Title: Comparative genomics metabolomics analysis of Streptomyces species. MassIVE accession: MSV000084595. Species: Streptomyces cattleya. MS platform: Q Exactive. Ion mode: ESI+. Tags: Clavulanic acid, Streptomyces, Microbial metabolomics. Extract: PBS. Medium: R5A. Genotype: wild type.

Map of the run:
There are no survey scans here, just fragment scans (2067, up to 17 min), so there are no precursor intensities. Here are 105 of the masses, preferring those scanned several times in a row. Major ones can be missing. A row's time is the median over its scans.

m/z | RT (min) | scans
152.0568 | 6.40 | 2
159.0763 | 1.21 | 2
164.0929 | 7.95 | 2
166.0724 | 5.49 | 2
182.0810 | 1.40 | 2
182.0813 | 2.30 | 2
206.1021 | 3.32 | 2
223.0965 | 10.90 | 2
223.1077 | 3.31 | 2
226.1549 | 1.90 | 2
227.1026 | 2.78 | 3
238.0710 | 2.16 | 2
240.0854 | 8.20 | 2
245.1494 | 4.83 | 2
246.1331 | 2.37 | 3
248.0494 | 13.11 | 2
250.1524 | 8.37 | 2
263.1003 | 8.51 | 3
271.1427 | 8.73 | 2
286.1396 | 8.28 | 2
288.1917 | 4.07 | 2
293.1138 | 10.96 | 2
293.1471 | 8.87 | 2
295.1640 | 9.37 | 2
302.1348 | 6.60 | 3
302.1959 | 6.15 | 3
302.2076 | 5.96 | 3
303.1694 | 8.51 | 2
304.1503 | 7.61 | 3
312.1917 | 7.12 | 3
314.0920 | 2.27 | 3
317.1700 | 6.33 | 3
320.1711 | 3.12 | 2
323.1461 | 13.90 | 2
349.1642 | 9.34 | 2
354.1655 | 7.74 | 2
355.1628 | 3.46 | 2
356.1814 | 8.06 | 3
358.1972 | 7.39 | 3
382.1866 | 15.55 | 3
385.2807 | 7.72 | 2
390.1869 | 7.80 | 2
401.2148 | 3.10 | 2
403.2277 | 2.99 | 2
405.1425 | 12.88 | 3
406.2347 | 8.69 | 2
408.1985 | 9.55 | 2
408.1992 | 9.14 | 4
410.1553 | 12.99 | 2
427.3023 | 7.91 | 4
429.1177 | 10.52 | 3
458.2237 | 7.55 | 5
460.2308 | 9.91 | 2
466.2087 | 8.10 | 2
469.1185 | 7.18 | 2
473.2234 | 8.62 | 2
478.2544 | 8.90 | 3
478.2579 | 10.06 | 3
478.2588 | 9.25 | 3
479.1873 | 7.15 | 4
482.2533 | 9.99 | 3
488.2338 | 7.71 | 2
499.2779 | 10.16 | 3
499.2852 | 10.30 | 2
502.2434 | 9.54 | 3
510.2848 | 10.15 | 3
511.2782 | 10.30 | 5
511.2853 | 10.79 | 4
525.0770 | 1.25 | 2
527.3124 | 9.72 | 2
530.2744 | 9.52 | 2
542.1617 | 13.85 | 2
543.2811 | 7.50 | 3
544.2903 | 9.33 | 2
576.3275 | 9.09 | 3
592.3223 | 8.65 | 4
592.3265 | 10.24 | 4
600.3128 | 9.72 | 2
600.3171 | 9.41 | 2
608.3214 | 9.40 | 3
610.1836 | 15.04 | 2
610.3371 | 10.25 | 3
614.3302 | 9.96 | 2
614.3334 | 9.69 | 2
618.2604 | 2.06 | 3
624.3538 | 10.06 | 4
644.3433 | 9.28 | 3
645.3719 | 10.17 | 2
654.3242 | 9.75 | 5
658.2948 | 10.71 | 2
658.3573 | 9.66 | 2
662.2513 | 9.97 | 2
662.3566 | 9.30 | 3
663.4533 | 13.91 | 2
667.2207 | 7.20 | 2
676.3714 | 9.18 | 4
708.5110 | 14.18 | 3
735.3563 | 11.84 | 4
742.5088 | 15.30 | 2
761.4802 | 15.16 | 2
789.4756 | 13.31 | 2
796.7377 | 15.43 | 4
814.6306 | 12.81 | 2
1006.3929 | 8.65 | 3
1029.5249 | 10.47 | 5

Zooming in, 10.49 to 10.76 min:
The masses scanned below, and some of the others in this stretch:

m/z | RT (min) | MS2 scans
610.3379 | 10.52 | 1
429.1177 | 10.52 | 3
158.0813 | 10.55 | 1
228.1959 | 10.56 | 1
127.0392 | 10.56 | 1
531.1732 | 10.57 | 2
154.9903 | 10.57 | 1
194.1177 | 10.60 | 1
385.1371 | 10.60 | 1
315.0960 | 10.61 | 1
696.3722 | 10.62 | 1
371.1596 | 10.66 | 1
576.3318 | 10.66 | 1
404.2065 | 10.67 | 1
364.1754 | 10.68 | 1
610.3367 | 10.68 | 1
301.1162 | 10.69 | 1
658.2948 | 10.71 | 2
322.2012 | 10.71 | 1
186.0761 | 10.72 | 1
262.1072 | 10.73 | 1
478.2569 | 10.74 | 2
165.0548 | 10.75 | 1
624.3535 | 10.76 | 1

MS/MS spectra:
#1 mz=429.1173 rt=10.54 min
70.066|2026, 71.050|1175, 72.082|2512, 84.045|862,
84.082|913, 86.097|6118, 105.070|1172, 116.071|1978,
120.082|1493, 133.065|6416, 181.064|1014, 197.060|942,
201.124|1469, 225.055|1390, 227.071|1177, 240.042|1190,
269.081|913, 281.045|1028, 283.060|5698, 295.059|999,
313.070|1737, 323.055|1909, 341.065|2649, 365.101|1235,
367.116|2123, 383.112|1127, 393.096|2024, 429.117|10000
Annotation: Precursor loses CH2O2 to 383.112, CH2O2 + H2O to 365.101, C6H10O4 to 283.060. Small ions: 120.082 C8H10N+, 116.071 C5H10NO2+, 105.070 C8H9+, 86.097 C5H12N+, 84.082 C5H10N+. Possible markers: 120.082 (phenylalanine immonium), 86.097 (leucine or isoleucine immonium). Formula candidates: C14H25N2O11S+ 0.36.

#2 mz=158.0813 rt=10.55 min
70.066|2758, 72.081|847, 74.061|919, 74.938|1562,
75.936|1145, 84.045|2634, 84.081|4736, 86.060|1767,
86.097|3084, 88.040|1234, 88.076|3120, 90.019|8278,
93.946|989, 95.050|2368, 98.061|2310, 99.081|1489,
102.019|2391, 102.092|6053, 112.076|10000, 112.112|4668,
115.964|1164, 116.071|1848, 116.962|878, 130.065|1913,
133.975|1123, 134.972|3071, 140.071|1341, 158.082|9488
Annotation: Assigned ions: 112.076 C6H10NO+, 102.092 C5H12NO+, 90.019 C2H4NO3+. Likely formula C7H11NO3 ([M+H]+, ion C7H12NO3+).

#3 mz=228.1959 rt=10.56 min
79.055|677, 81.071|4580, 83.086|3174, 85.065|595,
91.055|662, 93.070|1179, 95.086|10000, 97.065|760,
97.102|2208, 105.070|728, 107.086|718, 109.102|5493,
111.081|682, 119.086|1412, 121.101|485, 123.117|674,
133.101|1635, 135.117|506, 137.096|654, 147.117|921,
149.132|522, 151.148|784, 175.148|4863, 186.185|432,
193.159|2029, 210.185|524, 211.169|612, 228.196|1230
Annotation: Assigned product ions: 109.102 C8H13+, 95.086 C7H11+. Composition C13H26NO2+; not identified further. Class: Fatty Acyls.

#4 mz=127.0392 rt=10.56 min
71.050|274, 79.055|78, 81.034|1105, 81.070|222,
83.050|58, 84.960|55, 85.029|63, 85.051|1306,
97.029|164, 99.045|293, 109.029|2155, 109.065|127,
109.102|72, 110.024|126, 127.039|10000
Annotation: Peaks explained: 109.029 C6H5O2+, 99.045 C5H7O2+, 97.029 C5H5O2+, 81.034 C5H5O+, 71.050 C4H7O+. Composition C6H7O3+; not identified further. Class: Phenols.

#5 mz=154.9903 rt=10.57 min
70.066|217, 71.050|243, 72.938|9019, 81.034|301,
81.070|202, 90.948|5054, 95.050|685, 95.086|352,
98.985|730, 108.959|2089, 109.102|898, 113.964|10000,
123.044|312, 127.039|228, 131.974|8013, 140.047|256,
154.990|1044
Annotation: Reads as inorganic or metal-containing ion.

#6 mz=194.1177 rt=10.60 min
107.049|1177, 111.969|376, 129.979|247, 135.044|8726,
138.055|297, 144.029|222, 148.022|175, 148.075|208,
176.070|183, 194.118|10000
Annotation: Precursor loses C3H9N to 135.044. Assigned ions: 135.044 C8H7O2+, 107.049 C7H7O+. [M]+ of C11H16NO2; a weak lead is (4-carboxyphenyl)methyl-trimethylazanium, C[N+](C)(C)Cc1ccc(C(=O)O)cc1 or something close to it.
Ranked candidates for C11H16NO2 [M]+: 0.48 (4-carboxyphenyl)methyl-trimethylazanium, C[N+](C)(C)Cc1ccc(C(=O)O)cc1; 0.06 (3-carboxyphenyl)methyl-trimethylazanium, C[N+](C)(C)Cc1cccc(C(=O)O)c1; 0.46 other

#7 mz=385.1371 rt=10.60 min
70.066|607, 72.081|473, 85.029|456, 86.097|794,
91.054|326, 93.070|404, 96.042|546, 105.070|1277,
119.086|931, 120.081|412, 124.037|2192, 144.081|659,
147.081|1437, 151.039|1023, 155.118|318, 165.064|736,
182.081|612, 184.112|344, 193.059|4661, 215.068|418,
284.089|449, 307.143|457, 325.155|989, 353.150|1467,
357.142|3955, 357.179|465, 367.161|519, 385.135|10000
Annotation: Small ions: 144.081 C10H10N+, 119.086 C9H11+, 105.070 C8H9+, 86.097 C5H12N+, 72.081 C4H10N+. Possible markers: 86.097 (leucine or isoleucine immonium). Formula candidates: C18H22N2NaO6+ 0.12.

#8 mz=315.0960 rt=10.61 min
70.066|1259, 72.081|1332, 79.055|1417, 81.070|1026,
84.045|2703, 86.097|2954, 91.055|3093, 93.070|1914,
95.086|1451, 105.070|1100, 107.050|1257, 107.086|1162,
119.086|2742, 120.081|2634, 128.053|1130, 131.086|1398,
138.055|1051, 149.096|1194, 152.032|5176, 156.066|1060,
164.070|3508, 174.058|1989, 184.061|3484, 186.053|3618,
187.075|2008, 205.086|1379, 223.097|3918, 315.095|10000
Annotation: Small ions: 120.081 C8H10N+, 119.086 C9H11+, 93.070 C7H9+, 91.055 C7H7+, 86.097 C5H12N+. Possible markers: 120.081 (phenylalanine immonium), 91.055 (benzyl or tropylium), 86.097 (leucine or isoleucine immonium).

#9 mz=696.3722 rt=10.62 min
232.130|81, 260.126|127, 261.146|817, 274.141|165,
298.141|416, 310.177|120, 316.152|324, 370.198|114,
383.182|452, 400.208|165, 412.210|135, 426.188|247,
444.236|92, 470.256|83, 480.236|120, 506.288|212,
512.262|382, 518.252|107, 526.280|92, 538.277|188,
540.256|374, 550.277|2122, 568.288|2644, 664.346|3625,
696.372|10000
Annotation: Precursor loses CH4O to 664.346. Fragments: 664.346 C36H51NNaO9+, 568.288 C30H43NNaO8+. Tentative composition C37H55NNaO10+.

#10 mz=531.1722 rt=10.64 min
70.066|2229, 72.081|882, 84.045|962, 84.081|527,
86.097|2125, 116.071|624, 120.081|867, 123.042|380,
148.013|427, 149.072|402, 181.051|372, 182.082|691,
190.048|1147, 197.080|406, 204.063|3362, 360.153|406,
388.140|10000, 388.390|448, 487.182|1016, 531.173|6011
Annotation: Small ions: 120.081 C8H10N+, 86.097 C5H12N+, 84.045 C4H6NO+, 72.081 C4H10N+, 70.066 C4H8N+. Possible markers: 86.097 (leucine or isoleucine immonium), 70.066 (proline immonium). Formula candidates: C24H27N4O10+ 0.14.

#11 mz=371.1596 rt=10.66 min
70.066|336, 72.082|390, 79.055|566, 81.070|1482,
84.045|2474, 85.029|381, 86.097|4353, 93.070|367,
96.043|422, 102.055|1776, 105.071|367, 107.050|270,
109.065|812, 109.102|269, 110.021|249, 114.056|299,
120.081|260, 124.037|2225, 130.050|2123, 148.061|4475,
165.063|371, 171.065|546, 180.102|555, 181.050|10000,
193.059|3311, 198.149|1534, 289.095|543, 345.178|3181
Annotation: Tentative composition C20H23N2O5+. This ion alone may not settle the call.

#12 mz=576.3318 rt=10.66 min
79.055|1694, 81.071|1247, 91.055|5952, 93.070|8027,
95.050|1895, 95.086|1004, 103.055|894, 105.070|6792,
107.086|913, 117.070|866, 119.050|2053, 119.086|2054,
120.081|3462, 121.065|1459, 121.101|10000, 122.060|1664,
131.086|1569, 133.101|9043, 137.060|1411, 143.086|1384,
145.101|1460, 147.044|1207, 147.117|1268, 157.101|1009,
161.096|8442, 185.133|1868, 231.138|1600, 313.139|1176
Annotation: Formula candidates: C35H46NO6+ 0.72. Under C35H46NO6+: fragments: 161.096 C11H13O+, 133.101 C10H13+, 121.101 C9H13+, 93.070 C7H9+.

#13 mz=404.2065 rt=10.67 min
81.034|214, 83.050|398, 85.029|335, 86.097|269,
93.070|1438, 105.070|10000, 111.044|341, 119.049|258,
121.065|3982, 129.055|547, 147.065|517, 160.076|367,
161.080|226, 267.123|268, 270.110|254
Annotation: Assigned product ions: 121.065 C8H9O+, 105.070 C8H9+, 93.070 C7H9+. Likely formula C22H26O6 ([M+NH4]+, ion C22H30NO6+).
Ranked candidates for C22H26O6 [M+NH4]+: 0.47 Cc1ccc(C2OC3COC(c4ccc(C)cc4)OC3C(C(O)CO)O2)cc1; 0.09 Cc1ccc(C2OCC(C(O)C(O)C3COC(c4ccc(C)cc4)O3)O2)cc1; 0.04 Cc1ccccc1C1OC2COC(c3ccccc3C)OC2C(C(O)CO)O1; 0.03 Cc1ccc(C2OCC(C3OC(c4ccc(C)cc4)OC3C(O)CO)O2)cc1; 0.37 other

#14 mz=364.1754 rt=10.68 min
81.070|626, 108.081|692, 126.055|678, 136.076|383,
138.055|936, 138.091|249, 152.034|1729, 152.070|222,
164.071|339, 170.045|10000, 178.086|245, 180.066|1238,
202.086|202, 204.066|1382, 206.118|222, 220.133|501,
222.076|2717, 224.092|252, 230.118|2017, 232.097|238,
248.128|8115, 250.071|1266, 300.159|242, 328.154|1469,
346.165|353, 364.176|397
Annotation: Fragments: 248.128 C14H18NO3+, 170.045 C7H8NO4+. Likely formula C19H25NO6 ([M+H]+, ion C19H26NO6+).

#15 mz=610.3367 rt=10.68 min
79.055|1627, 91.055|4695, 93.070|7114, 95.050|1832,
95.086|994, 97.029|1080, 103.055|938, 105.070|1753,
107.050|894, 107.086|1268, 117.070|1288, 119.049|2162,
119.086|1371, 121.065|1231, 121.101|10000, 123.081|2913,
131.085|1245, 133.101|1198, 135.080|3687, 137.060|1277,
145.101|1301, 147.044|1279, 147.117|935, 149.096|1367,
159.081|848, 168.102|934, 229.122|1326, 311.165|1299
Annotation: Fragment formulas: 135.080 C9H11O+, 123.081 C8H11O+, 121.101 C9H13+, 119.049 C8H7O+, 93.070 C7H9+, 91.055 C7H7+. Tentative composition C35H48NO8+.

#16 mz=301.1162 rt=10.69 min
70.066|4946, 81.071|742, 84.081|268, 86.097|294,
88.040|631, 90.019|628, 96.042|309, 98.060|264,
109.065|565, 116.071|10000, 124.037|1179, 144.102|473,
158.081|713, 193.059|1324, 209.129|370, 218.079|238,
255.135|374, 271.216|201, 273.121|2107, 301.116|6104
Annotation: Precursor loses CO to 273.121. Small ions: 158.081 C7H12NO3+, 116.071 C5H10NO2+, 109.065 C7H9O+, 88.040 C3H6NO2+, 81.071 C6H9+.

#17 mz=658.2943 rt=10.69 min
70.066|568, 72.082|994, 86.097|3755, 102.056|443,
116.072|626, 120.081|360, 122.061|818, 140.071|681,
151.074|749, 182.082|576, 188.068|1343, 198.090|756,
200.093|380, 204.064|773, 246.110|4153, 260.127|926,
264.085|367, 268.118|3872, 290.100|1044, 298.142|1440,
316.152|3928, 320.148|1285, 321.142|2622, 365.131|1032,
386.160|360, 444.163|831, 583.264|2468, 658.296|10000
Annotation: Precursor loses C2H5NO2 to 583.264. Small ions: 140.071 C7H10NO2+, 122.061 C7H8NO+, 120.081 C8H10N+, 86.097 C5H12N+. Possible markers: 86.097 (leucine or isoleucine immonium).

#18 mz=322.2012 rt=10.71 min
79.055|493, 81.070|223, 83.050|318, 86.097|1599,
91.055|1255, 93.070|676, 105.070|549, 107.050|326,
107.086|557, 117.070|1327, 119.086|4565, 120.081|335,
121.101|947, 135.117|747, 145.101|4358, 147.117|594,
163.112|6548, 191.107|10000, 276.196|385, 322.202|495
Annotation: Assigned product ions: 191.107 C12H15O2+, 163.112 C11H15O+, 145.101 C11H13+, 119.086 C9H11+, 117.070 C9H9+, 86.097 C5H12N+. Likely CFA-L-isoleucine, CCC1C=C(C(=O)NC(C(=O)O)C(C)CC)C2CCC(=O)C2C1 or a close isomer (C18H27NO4, [M+H]+). Class: Carboxylic acids and derivatives.
Ranked candidates for C18H27NO4 [M+H]+: 0.44 CFA-L-isoleucine, CCC1C=C(C(=O)NC(C(=O)O)C(C)CC)C2CCC(=O)C2C1; 0.56 other

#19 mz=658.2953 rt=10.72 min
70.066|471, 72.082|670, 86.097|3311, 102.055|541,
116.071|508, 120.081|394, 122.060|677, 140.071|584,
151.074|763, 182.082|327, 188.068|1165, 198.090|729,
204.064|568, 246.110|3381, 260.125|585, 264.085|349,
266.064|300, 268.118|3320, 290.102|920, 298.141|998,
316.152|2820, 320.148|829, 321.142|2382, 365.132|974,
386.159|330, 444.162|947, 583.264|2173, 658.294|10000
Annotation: Precursor loses C2H5NO2 to 583.264. Small ions: 140.071 C7H10NO2+, 122.060 C7H8NO+, 116.071 C5H10NO2+, 102.055 C4H8NO2+, 86.097 C5H12N+. Possible markers: 86.097 (leucine or isoleucine immonium).

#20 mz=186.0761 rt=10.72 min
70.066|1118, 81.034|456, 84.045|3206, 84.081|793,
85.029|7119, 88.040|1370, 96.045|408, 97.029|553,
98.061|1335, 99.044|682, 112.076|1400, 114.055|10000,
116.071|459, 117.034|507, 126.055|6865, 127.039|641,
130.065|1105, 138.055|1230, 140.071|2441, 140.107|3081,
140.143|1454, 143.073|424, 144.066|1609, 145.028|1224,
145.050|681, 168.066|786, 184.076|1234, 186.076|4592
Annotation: Assigned ions: 126.055 C6H8NO2+, 114.055 C5H8NO2+, 85.029 C4H5O2+. Composition C8H12NO4+; not identified further.

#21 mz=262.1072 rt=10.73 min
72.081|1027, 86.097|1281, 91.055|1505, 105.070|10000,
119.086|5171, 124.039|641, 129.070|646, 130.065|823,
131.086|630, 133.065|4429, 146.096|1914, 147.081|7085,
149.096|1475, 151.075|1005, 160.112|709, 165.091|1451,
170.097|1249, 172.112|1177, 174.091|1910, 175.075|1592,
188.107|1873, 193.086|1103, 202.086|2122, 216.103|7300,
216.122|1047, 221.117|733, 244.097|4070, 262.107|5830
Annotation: Fragments: 216.103 C13H14NO2+, 147.081 C10H11O+, 119.086 C9H11+, 105.070 C8H9+. Composition C14H16NO4+; not identified further.

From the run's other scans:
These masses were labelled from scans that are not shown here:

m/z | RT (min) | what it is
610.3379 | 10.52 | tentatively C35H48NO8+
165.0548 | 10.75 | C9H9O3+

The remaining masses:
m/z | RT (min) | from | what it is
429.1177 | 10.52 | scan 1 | unassigned
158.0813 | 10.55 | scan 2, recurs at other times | probably C7H11NO3 [M+H]+ (perhaps background, or a peak's tail)
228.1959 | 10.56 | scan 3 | C13H26NO2+
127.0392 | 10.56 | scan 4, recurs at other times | C6H7O3+ (perhaps background, or a peak's tail)
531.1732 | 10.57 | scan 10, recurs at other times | unassigned (perhaps background, or a peak's tail)
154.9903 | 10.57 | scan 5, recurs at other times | probably an inorganic or metal-containing ion (perhaps background, or a peak's tail)
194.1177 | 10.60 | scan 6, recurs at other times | tentatively (4-carboxyphenyl)methyl-trimethylazanium or an isomer, C11H16NO2 [M]+, usually a lab contaminant (perhaps background, or a peak's tail)
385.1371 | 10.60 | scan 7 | unassigned
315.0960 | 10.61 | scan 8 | unassigned
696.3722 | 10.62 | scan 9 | tentatively C37H55NNaO10+
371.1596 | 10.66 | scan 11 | tentatively C20H23N2O5+
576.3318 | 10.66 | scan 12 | unassigned
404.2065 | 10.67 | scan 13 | probably C22H26O6 [M+NH4]+
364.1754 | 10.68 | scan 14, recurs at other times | probably C19H25NO6 [M+H]+ (perhaps background, or a peak's tail)
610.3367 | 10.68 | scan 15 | tentatively C35H48NO8+
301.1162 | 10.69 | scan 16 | unassigned
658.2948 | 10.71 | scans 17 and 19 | unassigned
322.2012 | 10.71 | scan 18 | likely CFA-L-isoleucine or an isomer, C18H27NO4 [M+H]+
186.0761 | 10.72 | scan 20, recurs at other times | C8H12NO4+ (perhaps background, or a peak's tail)
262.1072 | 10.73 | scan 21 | C14H16NO4+
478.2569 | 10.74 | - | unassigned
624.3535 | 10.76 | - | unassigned